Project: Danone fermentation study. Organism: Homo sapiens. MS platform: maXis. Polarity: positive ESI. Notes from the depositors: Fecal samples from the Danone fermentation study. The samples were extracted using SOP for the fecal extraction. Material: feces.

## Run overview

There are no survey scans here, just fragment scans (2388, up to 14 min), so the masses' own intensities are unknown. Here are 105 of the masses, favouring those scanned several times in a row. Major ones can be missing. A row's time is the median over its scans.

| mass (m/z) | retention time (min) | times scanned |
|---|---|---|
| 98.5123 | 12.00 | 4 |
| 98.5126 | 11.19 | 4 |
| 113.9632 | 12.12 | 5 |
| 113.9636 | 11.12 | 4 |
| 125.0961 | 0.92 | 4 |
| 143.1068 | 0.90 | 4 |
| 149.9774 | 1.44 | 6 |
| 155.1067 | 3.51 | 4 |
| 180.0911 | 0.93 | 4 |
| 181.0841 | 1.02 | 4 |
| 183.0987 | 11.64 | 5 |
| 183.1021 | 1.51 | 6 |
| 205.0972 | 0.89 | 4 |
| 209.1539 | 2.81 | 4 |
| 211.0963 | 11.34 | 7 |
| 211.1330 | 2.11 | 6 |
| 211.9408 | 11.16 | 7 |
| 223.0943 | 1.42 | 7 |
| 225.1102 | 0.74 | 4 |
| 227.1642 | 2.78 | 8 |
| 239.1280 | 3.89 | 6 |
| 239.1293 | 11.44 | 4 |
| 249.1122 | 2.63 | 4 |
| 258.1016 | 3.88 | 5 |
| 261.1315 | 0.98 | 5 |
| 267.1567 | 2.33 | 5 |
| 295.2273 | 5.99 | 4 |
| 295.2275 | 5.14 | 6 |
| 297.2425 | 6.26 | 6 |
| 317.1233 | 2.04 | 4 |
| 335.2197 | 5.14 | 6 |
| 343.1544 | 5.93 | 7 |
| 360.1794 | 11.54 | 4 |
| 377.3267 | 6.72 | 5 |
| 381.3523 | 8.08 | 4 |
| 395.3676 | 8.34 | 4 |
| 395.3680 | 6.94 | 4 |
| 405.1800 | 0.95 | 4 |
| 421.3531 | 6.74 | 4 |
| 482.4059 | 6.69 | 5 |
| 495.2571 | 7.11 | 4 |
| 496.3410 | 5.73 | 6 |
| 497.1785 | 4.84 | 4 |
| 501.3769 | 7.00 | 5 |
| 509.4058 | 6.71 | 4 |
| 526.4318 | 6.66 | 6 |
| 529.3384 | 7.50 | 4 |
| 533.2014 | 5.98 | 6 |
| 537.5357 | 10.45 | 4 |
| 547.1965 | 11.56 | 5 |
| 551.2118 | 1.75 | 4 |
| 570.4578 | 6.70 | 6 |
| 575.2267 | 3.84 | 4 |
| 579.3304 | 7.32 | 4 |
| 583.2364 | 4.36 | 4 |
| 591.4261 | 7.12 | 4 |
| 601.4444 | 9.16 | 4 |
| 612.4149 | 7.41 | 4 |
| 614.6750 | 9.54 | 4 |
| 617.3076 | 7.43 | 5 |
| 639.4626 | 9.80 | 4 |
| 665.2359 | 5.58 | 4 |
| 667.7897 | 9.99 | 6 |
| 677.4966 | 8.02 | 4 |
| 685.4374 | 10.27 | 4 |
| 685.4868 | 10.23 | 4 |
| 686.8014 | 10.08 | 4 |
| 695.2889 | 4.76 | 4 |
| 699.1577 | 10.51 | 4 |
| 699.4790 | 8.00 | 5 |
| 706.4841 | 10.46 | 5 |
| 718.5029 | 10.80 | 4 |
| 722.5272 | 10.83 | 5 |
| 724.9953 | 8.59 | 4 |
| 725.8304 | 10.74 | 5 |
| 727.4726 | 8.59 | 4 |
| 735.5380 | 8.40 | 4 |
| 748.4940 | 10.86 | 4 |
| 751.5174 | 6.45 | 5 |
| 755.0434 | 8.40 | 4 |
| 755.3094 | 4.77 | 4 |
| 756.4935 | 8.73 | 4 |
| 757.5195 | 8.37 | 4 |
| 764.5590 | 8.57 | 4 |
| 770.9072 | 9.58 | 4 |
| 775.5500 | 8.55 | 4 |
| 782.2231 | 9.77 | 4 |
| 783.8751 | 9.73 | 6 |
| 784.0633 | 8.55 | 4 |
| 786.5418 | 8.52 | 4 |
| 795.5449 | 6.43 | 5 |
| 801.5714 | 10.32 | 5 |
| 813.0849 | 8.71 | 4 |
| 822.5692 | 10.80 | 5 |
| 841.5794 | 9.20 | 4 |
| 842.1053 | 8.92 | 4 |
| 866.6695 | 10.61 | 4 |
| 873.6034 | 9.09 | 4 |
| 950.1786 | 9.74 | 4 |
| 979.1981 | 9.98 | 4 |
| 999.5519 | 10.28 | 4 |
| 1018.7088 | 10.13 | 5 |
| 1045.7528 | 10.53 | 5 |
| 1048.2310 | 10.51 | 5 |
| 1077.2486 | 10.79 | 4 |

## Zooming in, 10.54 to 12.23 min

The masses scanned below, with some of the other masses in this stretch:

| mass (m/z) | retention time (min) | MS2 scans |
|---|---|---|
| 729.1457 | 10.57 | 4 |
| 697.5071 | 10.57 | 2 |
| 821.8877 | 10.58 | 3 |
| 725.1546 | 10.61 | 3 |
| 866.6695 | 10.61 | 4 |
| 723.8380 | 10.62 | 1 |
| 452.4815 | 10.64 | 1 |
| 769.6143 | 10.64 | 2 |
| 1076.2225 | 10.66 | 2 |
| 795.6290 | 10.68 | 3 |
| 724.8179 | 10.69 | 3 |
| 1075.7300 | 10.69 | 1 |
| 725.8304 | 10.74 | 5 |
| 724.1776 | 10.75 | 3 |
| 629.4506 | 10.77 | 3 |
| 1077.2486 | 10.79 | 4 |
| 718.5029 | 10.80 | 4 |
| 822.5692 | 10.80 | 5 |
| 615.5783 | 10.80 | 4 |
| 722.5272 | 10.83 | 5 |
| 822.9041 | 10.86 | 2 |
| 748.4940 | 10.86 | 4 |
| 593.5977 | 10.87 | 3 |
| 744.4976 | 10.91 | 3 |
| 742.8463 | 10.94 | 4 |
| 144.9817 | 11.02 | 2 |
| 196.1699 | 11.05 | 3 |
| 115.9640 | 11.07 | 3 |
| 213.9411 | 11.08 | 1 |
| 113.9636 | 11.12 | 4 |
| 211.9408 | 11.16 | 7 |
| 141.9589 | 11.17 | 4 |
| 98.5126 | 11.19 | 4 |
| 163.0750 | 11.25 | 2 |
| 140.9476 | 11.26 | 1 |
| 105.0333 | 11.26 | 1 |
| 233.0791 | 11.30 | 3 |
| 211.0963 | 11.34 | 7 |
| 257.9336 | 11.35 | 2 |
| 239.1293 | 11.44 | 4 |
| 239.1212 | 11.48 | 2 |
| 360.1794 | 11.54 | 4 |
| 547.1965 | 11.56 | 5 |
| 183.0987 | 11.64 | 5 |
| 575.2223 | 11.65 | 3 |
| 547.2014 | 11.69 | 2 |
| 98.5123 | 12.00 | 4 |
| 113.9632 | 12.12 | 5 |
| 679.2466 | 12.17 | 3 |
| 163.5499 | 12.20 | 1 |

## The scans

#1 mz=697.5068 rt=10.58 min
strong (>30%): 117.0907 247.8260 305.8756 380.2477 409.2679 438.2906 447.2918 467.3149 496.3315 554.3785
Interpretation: No confident formula. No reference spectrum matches.

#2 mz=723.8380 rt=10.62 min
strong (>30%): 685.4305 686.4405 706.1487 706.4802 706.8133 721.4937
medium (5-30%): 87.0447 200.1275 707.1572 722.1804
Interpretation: Precursor loses NH3 to 706.8133. Small ions: 87.0447 C4H7O2+. No confident formula. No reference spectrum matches.

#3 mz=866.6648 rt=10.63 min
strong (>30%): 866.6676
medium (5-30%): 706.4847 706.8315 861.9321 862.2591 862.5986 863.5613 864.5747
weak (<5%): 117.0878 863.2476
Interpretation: Ion formula probably C48H93NNaO10+. This ion alone may not settle the call.

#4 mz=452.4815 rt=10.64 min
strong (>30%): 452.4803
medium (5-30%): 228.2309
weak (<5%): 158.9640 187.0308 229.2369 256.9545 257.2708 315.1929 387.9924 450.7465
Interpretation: Ion formula probably C30H62NO+. This scan alone may not settle the call.

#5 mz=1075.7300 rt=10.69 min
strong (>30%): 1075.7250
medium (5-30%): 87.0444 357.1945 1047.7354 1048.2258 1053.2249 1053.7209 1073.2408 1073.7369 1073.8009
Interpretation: Precursor loses CO to 1047.7354. Small ions: 87.0444 C4H7O2+. No confident formula. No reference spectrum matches.

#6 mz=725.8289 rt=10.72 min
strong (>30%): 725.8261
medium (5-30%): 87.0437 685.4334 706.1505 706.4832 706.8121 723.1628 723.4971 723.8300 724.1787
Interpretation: Small ions: 87.0437 C4H7O2+. No confident formula. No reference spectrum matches.

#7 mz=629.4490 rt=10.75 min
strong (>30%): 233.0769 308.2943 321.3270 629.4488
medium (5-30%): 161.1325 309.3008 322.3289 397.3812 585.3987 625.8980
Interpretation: Ion formula probably C37H61N2O6+. This scan alone may not settle the call. (p = 0.71).
Peak assignments: 629.4488 C37H61N2O6+ (precursor); 321.3270 C21H41N2+; 308.2943 C20H38NO+; 233.0769 C8H13N2O6+; 161.1325 C12H17+

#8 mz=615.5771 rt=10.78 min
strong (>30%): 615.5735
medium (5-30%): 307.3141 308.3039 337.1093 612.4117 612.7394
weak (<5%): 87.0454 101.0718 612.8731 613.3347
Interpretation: Small ions: 101.0718 C4H9N2O+. No confident formula. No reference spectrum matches.

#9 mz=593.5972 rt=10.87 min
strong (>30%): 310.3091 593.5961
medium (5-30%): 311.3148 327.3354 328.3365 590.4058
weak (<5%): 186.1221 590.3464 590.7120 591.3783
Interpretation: Tentatively CCCCCCCCCCCCCCCCCC(=O)NCCNC(=O)CCCCCCCCCCCCCCCCC or a related isomer (C38H76N2O2, [M+H]+). This scan alone may not settle the call. (p = 0.62).
Peak assignments: 593.5961 C38H77N2O2+ (precursor); 327.3354 C20H43N2O+; 310.3091 C20H40NO+

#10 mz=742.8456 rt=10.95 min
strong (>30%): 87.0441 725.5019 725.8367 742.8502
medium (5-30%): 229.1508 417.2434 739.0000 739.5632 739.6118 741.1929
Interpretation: Small ions: 87.0441 C4H7O2+. No confident formula. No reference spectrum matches.

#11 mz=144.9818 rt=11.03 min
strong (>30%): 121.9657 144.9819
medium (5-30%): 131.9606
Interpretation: Likely inorganic or metal-containing ion. (p = 0.80)

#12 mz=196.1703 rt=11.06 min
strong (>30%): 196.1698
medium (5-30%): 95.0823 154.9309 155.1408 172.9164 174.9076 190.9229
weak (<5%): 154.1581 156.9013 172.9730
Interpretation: Composition C12H22NO+; not identified further. This scan alone may not settle the call.

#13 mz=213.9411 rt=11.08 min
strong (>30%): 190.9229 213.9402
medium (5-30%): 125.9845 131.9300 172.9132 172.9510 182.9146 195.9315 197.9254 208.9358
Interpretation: Likely inorganic or metal-containing ion. (p = 0.65)

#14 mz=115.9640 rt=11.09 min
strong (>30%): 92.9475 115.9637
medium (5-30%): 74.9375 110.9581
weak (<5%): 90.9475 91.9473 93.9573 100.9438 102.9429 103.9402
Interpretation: Likely inorganic or metal-containing ion. (p = 0.80)

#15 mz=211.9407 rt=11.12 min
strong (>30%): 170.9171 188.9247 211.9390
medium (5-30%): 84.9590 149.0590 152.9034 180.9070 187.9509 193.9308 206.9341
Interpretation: Likely inorganic or metal-containing ion. (p = 0.65)

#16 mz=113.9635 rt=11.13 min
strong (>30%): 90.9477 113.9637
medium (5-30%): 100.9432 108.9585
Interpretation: Likely inorganic or metal-containing ion. (p = 0.80)

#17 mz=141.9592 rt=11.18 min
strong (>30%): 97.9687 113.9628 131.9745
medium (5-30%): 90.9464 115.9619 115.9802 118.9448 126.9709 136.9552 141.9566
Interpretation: Likely inorganic or metal-containing ion. (p = 0.80)

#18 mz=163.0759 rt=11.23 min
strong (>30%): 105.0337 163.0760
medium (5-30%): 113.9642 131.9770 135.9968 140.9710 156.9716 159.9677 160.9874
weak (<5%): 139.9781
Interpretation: Composition C10H11O2+; not identified further. This scan alone may not settle the call.

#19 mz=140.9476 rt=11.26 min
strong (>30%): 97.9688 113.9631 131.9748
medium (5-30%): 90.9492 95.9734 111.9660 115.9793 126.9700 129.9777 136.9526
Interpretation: Likely inorganic or metal-containing ion. (p = 0.80)

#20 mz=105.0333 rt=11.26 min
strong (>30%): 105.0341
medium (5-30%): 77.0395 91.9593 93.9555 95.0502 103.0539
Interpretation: Likely formula C7H4O ([M+H]+, ion C7H5O+).

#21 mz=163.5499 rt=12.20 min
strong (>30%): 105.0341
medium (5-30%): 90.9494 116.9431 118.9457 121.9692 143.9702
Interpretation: Likely inorganic or metal-containing ion. (p = 0.65)

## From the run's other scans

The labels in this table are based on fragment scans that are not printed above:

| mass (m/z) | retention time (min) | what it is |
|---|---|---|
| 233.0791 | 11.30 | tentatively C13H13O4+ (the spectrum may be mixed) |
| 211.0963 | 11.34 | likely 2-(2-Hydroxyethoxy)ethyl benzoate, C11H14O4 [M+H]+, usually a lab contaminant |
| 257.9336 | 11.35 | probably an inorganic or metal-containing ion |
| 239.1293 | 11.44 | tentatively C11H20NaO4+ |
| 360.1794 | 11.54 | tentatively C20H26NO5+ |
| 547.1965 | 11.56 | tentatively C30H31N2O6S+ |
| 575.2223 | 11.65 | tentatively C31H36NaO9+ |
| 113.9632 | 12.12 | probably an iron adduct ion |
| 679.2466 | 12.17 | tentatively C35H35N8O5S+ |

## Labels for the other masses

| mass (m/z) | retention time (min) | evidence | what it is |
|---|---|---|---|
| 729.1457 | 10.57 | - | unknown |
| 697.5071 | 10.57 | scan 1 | unknown |
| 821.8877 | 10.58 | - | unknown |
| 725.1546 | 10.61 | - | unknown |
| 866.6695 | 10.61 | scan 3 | tentatively C48H93NNaO10+ |
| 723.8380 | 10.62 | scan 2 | unknown |
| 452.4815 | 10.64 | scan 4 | tentatively C30H62NO+ |
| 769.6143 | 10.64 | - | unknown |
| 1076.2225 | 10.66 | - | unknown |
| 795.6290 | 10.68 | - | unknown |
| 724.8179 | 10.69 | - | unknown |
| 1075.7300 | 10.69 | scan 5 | unknown |
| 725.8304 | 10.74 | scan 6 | unknown |
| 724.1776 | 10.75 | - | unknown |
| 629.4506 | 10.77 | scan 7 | tentatively C37H61N2O6+ |
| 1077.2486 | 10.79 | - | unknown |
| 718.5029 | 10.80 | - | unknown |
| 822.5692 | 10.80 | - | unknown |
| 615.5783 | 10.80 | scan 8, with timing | probably [M+Na]+ of the molecule that gives 593.5977 (C38H76N2O2), usually a lab contaminant |
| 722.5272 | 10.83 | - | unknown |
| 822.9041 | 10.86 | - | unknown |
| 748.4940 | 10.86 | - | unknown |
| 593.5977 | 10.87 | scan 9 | tentatively CCCCCCCCCCCCCCCCCC(=O)NCCNC(=O)CCCCCCCCCCCCCCCCC or an isomer, C38H76N2O2 [M+H]+, usually a lab contaminant |
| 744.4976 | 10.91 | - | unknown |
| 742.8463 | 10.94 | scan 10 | unknown |
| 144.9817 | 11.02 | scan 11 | probably an inorganic or metal-containing ion |
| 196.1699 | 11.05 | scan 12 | probably C12H22NO+ |
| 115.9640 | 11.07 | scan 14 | probably an inorganic or metal-containing ion |
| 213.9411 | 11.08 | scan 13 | probably an inorganic or metal-containing ion |
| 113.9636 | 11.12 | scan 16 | probably an inorganic or metal-containing ion |
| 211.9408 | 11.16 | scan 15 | probably an inorganic or metal-containing ion |
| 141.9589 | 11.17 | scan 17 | probably an inorganic or metal-containing ion |
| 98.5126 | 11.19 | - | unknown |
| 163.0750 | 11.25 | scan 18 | probably C10H11O2+ |
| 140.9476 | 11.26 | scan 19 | probably an inorganic or metal-containing ion |
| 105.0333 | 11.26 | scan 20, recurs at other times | probably C7H4O [M+H]+ (perhaps background, or a peak's tail) |
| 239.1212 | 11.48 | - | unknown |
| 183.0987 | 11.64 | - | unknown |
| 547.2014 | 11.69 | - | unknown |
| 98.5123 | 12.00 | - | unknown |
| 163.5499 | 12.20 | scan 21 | probably an inorganic or metal-containing ion |

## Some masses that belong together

- At 10.87 min, 2 masses probably come from one molecule, tentatively CCCCCCCCCCCCCCCCCC(=O)NCCNC(=O)CCCCCCCCCCCCCCCCC or an isomer (C38H76N2O2), usually a lab contaminant: 593.5977 [M+H]+ and 615.5783 [M+Na]+.